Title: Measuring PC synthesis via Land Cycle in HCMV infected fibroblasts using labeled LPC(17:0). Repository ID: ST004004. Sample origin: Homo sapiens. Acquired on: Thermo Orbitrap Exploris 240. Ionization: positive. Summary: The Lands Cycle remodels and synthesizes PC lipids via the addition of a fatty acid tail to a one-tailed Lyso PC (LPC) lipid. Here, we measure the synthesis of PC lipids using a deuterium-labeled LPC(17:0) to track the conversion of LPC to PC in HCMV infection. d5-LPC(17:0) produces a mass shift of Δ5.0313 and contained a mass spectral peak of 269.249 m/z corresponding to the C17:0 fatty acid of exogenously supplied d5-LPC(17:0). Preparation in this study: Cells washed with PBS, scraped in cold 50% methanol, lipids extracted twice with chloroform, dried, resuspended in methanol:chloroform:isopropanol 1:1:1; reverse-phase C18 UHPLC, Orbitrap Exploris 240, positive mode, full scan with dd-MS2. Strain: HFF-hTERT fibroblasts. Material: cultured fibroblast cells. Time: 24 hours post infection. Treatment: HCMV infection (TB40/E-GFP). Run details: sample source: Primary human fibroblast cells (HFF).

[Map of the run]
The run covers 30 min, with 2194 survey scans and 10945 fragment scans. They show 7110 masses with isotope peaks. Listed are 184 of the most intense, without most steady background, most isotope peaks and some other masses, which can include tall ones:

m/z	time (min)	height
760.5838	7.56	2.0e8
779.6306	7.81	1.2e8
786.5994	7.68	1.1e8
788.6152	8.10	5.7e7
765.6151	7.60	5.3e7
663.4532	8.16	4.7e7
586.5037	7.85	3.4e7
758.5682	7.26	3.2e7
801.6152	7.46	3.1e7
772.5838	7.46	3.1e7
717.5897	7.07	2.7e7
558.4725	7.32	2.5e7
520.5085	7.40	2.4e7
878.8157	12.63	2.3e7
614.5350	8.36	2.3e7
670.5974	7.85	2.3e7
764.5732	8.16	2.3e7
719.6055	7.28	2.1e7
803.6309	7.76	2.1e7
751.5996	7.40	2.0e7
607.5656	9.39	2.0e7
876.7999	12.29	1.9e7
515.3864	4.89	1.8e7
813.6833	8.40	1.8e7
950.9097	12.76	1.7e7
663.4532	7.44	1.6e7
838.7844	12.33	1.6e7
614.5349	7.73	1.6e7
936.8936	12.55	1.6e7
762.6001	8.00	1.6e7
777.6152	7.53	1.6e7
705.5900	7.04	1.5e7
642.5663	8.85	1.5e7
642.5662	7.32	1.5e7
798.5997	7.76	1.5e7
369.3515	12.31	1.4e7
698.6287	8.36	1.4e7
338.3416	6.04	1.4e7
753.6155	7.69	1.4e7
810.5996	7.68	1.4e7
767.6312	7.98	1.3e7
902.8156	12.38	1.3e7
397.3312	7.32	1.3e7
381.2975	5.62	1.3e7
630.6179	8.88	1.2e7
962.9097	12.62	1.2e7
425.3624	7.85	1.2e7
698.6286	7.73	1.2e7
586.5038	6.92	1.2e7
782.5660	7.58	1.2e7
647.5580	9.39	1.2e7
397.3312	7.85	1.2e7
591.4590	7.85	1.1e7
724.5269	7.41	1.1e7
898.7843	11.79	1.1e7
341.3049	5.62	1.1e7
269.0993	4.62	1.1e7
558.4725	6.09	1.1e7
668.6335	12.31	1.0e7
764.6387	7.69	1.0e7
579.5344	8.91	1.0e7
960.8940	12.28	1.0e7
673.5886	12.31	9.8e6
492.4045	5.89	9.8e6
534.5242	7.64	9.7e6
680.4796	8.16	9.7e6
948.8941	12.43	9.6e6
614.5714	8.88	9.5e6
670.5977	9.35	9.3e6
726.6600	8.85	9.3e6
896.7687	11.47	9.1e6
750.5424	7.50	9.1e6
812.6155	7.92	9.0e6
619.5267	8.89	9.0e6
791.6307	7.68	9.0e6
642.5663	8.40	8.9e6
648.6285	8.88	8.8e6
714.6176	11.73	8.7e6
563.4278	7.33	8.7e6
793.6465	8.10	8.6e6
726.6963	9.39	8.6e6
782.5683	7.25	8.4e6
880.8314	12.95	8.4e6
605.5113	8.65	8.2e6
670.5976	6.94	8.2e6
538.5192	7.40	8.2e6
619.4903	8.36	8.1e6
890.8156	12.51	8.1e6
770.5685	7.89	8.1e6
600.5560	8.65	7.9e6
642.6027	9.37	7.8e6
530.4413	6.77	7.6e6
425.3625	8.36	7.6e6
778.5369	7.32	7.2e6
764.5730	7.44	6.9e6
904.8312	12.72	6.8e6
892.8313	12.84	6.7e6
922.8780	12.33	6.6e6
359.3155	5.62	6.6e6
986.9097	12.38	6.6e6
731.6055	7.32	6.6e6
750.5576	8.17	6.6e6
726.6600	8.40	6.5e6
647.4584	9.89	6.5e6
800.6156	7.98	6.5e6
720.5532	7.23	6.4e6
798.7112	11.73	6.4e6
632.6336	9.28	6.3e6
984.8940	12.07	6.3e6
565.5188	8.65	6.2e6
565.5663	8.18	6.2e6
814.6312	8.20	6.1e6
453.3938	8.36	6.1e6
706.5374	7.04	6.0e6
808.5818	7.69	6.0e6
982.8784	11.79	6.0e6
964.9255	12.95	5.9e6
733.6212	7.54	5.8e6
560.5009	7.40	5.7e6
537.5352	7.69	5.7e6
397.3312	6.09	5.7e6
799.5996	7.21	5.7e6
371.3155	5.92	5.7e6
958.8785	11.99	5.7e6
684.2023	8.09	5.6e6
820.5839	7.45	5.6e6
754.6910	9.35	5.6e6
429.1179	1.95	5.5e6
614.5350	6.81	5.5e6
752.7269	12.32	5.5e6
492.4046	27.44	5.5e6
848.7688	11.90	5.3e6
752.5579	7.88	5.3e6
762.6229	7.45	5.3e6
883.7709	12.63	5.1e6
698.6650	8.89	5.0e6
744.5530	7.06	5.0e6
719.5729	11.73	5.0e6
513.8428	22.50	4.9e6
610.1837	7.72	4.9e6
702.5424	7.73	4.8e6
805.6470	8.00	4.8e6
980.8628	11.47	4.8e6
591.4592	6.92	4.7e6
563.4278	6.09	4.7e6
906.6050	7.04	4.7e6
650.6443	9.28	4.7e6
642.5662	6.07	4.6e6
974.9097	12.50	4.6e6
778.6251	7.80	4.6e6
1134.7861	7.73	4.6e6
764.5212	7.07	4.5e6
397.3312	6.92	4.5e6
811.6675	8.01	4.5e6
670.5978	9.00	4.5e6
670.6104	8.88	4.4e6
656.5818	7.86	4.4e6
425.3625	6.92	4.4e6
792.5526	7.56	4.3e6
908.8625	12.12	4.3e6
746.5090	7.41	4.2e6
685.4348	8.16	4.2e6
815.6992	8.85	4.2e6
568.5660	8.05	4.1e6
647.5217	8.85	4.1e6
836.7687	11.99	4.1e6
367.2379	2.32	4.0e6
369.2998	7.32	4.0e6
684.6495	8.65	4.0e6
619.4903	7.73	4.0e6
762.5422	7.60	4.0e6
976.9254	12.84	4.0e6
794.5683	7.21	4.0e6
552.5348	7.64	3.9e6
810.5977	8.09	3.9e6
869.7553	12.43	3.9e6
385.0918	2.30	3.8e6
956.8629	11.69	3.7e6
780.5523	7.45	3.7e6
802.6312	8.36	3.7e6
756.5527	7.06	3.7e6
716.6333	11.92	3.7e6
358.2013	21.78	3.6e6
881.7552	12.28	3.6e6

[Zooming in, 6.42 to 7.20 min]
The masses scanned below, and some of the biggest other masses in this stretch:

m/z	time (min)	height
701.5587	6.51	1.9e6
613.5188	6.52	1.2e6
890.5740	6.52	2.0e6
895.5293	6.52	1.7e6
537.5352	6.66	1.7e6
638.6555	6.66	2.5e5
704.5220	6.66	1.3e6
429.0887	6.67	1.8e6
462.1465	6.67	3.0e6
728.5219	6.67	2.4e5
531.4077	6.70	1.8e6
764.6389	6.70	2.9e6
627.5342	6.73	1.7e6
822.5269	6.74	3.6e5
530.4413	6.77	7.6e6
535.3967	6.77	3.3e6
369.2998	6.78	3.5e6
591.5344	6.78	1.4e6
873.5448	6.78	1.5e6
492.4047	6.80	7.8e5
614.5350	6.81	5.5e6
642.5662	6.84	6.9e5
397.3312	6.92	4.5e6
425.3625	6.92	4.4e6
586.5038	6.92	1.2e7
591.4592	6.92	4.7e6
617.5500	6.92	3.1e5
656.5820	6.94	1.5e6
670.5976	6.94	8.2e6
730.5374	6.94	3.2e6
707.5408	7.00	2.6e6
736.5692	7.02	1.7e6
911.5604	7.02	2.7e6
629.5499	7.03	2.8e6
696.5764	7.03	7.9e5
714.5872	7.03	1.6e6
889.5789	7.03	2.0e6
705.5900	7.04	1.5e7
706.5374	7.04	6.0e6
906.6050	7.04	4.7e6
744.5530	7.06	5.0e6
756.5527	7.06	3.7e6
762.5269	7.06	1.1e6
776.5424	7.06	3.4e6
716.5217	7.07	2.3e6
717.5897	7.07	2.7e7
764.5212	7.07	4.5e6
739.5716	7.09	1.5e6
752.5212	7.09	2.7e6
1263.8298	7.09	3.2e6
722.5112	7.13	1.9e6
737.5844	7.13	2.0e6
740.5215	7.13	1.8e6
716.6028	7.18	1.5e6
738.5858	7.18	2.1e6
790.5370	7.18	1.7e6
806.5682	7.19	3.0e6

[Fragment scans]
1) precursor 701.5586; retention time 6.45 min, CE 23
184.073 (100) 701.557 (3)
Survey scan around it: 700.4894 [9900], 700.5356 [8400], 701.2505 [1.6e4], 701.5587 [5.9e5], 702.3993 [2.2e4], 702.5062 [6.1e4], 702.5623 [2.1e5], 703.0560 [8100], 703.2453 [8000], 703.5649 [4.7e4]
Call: [M+H]+ of SM 34:2;O2, C39H77N2O6P.
Peaks: 184.073 = C5H15NO4P+ | 701.557 = C39H78N2O6P+ (precursor)

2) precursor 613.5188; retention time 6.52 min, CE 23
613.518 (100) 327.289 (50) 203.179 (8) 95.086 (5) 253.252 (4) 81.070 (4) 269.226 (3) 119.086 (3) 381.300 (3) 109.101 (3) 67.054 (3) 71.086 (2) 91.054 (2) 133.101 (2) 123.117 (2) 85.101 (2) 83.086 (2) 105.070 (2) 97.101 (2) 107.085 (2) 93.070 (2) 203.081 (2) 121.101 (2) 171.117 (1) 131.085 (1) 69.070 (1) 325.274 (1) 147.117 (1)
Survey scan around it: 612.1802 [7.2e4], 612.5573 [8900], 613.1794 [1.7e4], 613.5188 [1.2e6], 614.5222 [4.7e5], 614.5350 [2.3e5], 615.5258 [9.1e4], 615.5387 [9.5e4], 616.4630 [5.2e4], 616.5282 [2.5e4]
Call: Composition C40H69O4+; not identified further.
Peaks: 67.054 = C5H7+ | 71.086 = C5H11+ | 81.070 = C6H9+ | 83.086 = C6H11+ | 85.101 = C6H13+ | 91.054 = C7H7+ | 95.086 = C7H11+ | 97.101 = C7H13+ | 105.070 = C8H9+ | 109.101 = C8H13+ | 119.086 = C9H11+ | 123.117 = C9H15+ | 133.101 = C10H13+ | 203.179 = C15H23+ | 253.252 = C17H33O+ | 269.226 = C20H29+ | 327.289 = C20H39O3+ | 381.300 = C23H41O4+ | 613.518 = C40H69O4+ (precursor)

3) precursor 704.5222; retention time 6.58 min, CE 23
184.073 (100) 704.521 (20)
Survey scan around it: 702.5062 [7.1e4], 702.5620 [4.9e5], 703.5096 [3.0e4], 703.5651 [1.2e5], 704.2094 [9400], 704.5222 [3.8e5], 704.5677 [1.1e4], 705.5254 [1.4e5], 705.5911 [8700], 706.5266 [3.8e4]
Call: [M+H]+ of PC 30:1, C38H74NO8P.
Peaks: 184.073 = C5H15NO4P+ | 704.521 = C38H75NO8P+ (precursor)

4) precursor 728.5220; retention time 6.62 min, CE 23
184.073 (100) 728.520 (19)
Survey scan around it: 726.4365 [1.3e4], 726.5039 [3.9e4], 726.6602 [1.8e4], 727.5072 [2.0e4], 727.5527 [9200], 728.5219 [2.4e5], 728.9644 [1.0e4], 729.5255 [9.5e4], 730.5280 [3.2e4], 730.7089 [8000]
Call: Level 3: PC 32:3 | C40H74NO8P | [M+H]+. Sum composition; the individual chains are not resolved.
Peaks: 184.073 = C5H15NO4P+ | 728.520 = C40H75NO8P+ (precursor)

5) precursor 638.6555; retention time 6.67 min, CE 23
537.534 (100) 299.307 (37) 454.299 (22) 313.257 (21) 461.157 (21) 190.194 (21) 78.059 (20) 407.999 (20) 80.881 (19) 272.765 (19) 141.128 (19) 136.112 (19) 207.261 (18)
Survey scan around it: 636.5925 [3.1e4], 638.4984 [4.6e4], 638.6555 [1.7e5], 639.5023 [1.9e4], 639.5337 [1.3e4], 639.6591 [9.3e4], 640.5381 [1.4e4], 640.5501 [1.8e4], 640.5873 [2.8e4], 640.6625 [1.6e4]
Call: Formula candidates: C40H84N3O2+ 0.12. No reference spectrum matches.

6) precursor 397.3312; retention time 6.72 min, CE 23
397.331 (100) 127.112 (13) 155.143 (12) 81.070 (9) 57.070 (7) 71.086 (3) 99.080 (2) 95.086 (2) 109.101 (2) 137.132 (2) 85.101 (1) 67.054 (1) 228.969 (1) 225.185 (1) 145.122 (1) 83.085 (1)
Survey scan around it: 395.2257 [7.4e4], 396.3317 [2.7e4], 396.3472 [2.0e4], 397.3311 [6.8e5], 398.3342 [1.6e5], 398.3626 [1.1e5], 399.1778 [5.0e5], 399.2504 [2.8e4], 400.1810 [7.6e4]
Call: Composition C24H45O4+; not identified further. May be an in-source fragment.
Peaks: 57.070 = C4H9+ | 67.054 = C5H7+ | 71.086 = C5H11+ | 81.070 = C6H9+ | 83.085 = C6H11+ | 85.101 = C6H13+ | 95.086 = C7H11+ | 99.080 = C6H11O+ | 109.101 = C8H13+ | 127.112 = C8H15O+ | 137.132 = C10H17+ | 145.122 = C8H17O2+ | 155.143 = C10H19O+ | 225.185 = C14H25O2+ | 397.331 = C24H45O4+ (precursor)

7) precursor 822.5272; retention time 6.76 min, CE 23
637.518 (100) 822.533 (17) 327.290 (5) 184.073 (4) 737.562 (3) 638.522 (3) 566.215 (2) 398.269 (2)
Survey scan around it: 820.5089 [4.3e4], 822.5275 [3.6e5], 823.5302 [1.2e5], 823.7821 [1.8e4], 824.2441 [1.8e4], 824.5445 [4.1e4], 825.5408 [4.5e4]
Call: phosphatidylserine; PS 39:6; C45H76NO10P; [M+H]+. Only the total of carbons and double bonds is known.
Peaks: 327.290 = C20H39O3+ | 822.533 = C45H77NO10P+ (precursor)

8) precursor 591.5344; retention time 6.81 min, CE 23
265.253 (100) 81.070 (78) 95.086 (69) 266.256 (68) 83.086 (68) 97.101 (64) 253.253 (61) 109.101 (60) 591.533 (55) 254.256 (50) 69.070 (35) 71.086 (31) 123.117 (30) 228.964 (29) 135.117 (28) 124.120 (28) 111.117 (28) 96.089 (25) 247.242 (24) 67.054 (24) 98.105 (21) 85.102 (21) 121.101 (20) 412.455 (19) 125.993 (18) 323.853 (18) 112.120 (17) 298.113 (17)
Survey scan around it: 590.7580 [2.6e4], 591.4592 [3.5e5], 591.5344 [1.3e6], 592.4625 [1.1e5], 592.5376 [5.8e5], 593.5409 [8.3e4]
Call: Composition C38H71O4+; not identified further.
Peaks: 67.054 = C5H7+ | 69.070 = C5H9+ | 71.086 = C5H11+ | 81.070 = C6H9+ | 83.086 = C6H11+ | 85.102 = C6H13+ | 95.086 = C7H11+ | 97.101 = C7H13+ | 109.101 = C8H13+ | 111.117 = C8H15+ | 121.101 = C9H13+ | 123.117 = C9H15+ | 135.117 = C10H15+ | 247.242 = C18H31+ | 253.253 = C17H33O+ | 265.253 = C18H33O+ | 591.533 = C38H71O4+ (precursor)

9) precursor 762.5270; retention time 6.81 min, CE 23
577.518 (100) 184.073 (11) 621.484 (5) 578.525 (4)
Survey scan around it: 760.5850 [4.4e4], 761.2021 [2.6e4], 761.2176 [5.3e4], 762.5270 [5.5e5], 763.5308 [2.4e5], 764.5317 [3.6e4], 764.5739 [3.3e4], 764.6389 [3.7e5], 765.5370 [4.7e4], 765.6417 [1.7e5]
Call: phosphatidylserine; PS 34:1; C40H76NO10P; [M+H]+.
Peaks: 577.518 = C37H69O4+ | 621.484 = C34H70O7P+

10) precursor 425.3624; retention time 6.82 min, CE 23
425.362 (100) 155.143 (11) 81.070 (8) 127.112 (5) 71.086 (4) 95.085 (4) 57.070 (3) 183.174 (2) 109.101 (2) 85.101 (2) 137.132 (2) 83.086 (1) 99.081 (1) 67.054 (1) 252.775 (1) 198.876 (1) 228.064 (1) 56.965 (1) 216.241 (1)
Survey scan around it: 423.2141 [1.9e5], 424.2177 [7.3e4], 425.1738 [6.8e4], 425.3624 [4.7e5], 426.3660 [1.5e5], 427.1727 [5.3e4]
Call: Composition C26H49O4+; not identified further.
Peaks: 57.070 = C4H9+ | 67.054 = C5H7+ | 71.086 = C5H11+ | 81.070 = C6H9+ | 83.086 = C6H11+ | 85.101 = C6H13+ | 95.085 = C7H11+ | 99.081 = C6H11O+ | 109.101 = C8H13+ | 127.112 = C8H15O+ | 137.132 = C10H17+ | 155.143 = C10H19O+ | 183.174 = C12H23O+ | 425.362 = C26H49O4+ (precursor)

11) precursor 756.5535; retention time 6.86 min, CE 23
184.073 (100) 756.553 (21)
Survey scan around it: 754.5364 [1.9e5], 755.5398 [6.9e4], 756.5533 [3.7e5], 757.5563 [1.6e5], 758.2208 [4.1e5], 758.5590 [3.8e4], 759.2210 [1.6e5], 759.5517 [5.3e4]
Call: C42H79NO8P+; most likely C42H78NO8P as [M+H]+. No structure assigned.
Peaks: 184.073 = C5H15NO4P+ | 756.553 = C42H79NO8P+ (precursor)

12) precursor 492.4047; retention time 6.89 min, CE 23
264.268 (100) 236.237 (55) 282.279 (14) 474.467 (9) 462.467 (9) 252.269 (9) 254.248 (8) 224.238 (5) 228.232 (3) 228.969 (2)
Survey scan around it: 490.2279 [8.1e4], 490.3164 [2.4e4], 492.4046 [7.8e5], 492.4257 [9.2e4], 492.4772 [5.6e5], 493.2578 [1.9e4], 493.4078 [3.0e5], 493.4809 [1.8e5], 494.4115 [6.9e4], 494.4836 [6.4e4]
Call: Best ion formula, uncertain: C30H54NO4+.
Peaks: 224.238 = C15H30N+ | 236.237 = C16H30N+ | 252.269 = C17H34N+ | 254.248 = C16H32NO+ | 264.268 = C18H34N+ | 282.279 = C18H36NO+

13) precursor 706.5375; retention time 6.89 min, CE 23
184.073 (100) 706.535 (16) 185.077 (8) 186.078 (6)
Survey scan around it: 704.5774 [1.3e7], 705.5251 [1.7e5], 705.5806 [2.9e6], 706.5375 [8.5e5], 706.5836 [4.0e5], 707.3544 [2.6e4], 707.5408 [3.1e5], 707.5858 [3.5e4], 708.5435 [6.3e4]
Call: C38H77NO8P+; most likely C38H76NO8P as [M+H]+. No structure assigned. Class: Glycerophospholipids.
Peaks: 184.073 = C5H15NO4P+ | 706.535 = C38H77NO8P+ (precursor)

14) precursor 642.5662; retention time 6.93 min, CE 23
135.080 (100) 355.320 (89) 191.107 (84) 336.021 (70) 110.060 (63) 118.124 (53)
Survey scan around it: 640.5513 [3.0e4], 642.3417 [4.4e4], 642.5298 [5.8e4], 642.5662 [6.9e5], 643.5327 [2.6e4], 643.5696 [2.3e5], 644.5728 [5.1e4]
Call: Best ion formula, uncertain: C38H76NO6+.
Peaks: 110.060 = C6H8NO+ | 135.080 = C9H11O+ | 191.107 = C12H15O2+ | 355.320 = C22H43O3+

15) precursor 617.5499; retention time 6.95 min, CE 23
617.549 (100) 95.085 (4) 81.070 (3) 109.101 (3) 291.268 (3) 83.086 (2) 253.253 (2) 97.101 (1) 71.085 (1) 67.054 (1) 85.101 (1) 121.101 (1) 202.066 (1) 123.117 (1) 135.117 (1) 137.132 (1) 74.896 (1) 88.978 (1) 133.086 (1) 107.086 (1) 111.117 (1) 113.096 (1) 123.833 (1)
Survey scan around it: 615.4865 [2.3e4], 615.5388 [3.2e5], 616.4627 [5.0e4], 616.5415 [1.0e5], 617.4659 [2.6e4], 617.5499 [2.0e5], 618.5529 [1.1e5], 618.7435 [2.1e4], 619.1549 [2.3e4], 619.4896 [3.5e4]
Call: Composition C40H73O4+; not identified further.
Peaks: 67.054 = C5H7+ | 71.085 = C5H11+ | 81.070 = C6H9+ | 83.086 = C6H11+ | 85.101 = C6H13+ | 95.085 = C7H11+ | 97.101 = C7H13+ | 107.086 = C8H11+ | 109.101 = C8H13+ | 111.117 = C8H15+ | 113.096 = C7H13O+ | 121.101 = C9H13+ | 123.117 = C9H15+ | 135.117 = C10H15+ | 137.132 = C10H17+ | 253.253 = C17H33O+ | 291.268 = C20H35O+ | 617.549 = C40H73O4+ (precursor)

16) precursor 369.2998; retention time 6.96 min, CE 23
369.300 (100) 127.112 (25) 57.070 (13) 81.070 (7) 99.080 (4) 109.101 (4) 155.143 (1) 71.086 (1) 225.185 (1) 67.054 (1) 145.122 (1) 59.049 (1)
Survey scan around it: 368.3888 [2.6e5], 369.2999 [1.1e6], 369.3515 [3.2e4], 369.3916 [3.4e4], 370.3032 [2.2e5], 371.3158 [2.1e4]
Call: Composition C22H41O4+; not identified further. Class: Fatty Acyls.
Peaks: 57.070 = C4H9+ | 67.054 = C5H7+ | 71.086 = C5H11+ | 81.070 = C6H9+ | 99.080 = C6H11O+ | 109.101 = C8H13+ | 127.112 = C8H15O+ | 155.143 = C10H19O+ | 225.185 = C14H25O2+ | 369.300 = C22H41O4+ (precursor)

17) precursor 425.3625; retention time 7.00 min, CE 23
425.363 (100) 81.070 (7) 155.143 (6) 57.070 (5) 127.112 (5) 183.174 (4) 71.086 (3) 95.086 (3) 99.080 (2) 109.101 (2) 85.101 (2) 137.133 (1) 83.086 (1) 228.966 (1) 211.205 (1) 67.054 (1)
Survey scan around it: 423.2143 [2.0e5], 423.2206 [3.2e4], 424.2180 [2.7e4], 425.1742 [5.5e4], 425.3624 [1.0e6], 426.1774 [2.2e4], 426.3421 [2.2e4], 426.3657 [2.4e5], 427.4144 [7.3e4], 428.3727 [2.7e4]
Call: Composition C26H49O4+; not identified further. May be an in-source fragment.
Peaks: 57.070 = C4H9+ | 67.054 = C5H7+ | 71.086 = C5H11+ | 81.070 = C6H9+ | 83.086 = C6H11+ | 85.101 = C6H13+ | 95.086 = C7H11+ | 99.080 = C6H11O+ | 109.101 = C8H13+ | 127.112 = C8H15O+ | 137.133 = C10H17+ | 155.143 = C10H19O+ | 183.174 = C12H23O+ | 211.205 = C14H27O+ | 425.363 = C26H49O4+ (precursor)

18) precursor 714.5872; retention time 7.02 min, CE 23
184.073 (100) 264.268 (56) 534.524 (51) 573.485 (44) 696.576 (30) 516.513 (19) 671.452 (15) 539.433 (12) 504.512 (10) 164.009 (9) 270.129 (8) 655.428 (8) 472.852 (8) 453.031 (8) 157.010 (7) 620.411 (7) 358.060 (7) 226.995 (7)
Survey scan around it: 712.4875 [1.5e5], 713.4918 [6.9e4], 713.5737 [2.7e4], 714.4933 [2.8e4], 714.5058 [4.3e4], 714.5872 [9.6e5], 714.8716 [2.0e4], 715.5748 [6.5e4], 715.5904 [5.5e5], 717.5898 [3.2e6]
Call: hexosylceramide; HexCer 18:1;O2/17:0; C41H79NO8; [M+H]+. Double-bond positions are not determined.
Peaks: 264.268 = C18H34N+ | 516.513 = C35H66NO+ | 534.524 = C35H68NO2+ | 696.576 = C41H78NO7+ (H2O lost)

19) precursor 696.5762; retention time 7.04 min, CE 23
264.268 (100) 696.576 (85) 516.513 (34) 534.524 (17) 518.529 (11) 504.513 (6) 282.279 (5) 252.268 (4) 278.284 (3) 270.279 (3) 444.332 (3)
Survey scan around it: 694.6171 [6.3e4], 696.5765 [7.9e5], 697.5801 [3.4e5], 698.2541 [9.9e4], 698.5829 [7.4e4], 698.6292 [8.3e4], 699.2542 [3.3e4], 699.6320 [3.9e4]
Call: Comes out with scan 18, and together they fit one molecule, C41H79NO8, as [M+H]+ there and [M+H-H2O]+ here. The ion is then C41H78NO7+.
Peaks: 264.268 = C18H34N+ | 282.279 = C18H36NO+ | 504.513 = C34H66NO+ | 516.513 = C35H66NO+ | 518.529 = C35H68NO+ | 534.524 = C35H68NO2+ | 696.576 = C41H78NO7+ (precursor)

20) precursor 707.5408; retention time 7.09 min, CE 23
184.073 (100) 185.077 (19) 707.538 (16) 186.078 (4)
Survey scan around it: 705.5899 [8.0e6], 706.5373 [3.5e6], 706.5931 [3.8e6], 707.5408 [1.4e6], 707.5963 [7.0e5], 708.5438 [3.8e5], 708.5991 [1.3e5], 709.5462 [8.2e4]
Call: Probably PC 30:0, C38H76NO8P, as [M+H]+. The selected precursor is its M+1 isotope peak.

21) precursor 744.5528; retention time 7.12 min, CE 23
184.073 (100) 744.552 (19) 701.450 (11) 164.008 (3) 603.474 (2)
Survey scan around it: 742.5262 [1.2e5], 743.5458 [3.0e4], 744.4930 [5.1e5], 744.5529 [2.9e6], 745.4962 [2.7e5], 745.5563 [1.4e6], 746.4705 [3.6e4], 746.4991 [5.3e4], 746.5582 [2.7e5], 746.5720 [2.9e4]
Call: Composition C41H79NO8P+; not identified further.
Peaks: 184.073 = C5H15NO4P+ | 744.552 = C41H79NO8P+ (precursor)

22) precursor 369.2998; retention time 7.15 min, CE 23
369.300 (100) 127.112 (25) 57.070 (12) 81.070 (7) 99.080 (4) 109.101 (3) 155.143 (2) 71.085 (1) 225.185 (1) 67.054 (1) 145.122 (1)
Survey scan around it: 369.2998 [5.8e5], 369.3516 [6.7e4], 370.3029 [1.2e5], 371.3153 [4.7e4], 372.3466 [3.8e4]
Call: Composition C22H41O4+; not identified further. May be an in-source fragment.
Peaks: 57.070 = C4H9+ | 71.085 = C5H11+ | 81.070 = C6H9+ | 99.080 = C6H11O+ | 109.101 = C8H13+ | 127.112 = C8H15O+ | 155.143 = C10H19O+ | 225.185 = C14H25O2+ | 369.300 = C22H41O4+ (precursor)

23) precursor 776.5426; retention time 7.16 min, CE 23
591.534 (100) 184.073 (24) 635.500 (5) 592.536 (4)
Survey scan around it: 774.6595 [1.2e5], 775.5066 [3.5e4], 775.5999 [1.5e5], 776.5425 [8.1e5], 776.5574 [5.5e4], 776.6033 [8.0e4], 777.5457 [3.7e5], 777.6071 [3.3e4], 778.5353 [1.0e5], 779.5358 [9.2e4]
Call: Fragments are those of a phosphatidylserine. Mass fits PS 35:1, C41H78NO10P, as [M+H]+.
Peaks: 591.534 = C38H71O4+ | 635.500 = C35H72O7P+

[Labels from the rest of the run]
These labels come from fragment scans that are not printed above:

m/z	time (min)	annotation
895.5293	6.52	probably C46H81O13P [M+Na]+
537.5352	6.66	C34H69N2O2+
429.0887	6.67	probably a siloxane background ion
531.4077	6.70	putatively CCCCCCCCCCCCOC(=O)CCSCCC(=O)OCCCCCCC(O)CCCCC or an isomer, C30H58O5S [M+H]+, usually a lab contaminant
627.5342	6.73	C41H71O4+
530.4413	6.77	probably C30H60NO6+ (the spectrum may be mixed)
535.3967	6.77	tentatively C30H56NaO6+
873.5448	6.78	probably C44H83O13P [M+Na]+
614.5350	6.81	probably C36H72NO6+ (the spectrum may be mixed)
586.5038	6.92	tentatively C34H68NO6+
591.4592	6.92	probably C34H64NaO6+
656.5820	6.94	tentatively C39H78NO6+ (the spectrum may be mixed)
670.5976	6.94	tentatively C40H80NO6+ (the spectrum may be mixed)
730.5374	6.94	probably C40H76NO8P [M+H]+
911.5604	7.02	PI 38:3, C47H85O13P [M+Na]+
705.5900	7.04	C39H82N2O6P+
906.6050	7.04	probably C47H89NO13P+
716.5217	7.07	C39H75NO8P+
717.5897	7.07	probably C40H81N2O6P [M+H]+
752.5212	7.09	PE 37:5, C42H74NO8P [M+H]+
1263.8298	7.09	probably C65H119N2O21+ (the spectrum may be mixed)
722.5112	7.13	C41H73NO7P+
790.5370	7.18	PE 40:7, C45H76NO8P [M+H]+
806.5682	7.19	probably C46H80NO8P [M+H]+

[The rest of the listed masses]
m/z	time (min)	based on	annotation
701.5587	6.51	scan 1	SM 34:2;O2, C39H77N2O6P [M+H]+
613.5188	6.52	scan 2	C40H69O4+
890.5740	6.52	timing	probably [M+NH4]+ of the molecule that gives 895.5293 (C46H81O13P)
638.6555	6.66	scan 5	no label
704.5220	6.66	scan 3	PC 30:1, C38H74NO8P [M+H]+
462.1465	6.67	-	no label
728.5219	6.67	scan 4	PC 32:3, C40H74NO8P [M+H]+
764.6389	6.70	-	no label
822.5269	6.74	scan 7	PS 39:6, C45H76NO10P [M+H]+
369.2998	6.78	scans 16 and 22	C22H41O4+
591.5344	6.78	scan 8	C38H71O4+
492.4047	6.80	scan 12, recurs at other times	tentatively C30H54NO4+ (perhaps background, or a peak's tail)
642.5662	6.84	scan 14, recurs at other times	tentatively C38H76NO6+ (perhaps background, or a peak's tail)
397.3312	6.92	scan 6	C24H45O4+
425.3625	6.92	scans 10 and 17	C26H49O4+
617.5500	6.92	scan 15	C40H73O4+
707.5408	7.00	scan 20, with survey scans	probably an isotope peak of 706.5374
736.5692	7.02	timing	probably [M+Na]+ of the molecule that gives 714.5872 (HexCer 18:1;O2/17:0)
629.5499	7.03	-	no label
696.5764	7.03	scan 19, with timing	probably [M+H-H2O]+ of the molecule that gives 714.5872 (HexCer 18:1;O2/17:0)
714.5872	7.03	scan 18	HexCer 18:1;O2/17:0, C41H79NO8 [M+H]+
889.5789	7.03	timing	probably [M+H]+ of the molecule that gives 911.5604 (PI 38:3)
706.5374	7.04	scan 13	probably C38H76NO8P [M+H]+
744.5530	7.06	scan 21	C41H79NO8P+
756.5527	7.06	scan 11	probably C42H78NO8P [M+H]+
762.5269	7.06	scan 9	PS 34:1, C40H76NO10P [M+H]+
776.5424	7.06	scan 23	PS 35:1, C41H78NO10P [M+H]+
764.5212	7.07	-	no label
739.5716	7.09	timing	probably [M+Na]+ of the molecule that gives 717.5897 (C40H81N2O6P)
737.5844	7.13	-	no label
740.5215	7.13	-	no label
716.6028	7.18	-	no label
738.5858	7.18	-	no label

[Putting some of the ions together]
- At 6.52 min, 2 masses probably come from one molecule, C46H81O13P: 895.5293 [M+Na]+ and 890.5740 [M+NH4]+.
- At 7.02 min, 2 masses probably come from one molecule, PI 38:3 (C47H85O13P): 911.5604 [M+Na]+ and 889.5789 [M+H]+.
- At 7.03 min, 3 masses probably come from one molecule, HexCer 18:1;O2/17:0 (C41H79NO8): 714.5872 [M+H]+, 736.5692 [M+Na]+ and 696.5764 [M+H-H2O]+.
- At 7.07 min, 2 masses probably come from one molecule, C40H81N2O6P: 717.5897 [M+H]+ and 739.5716 [M+Na]+.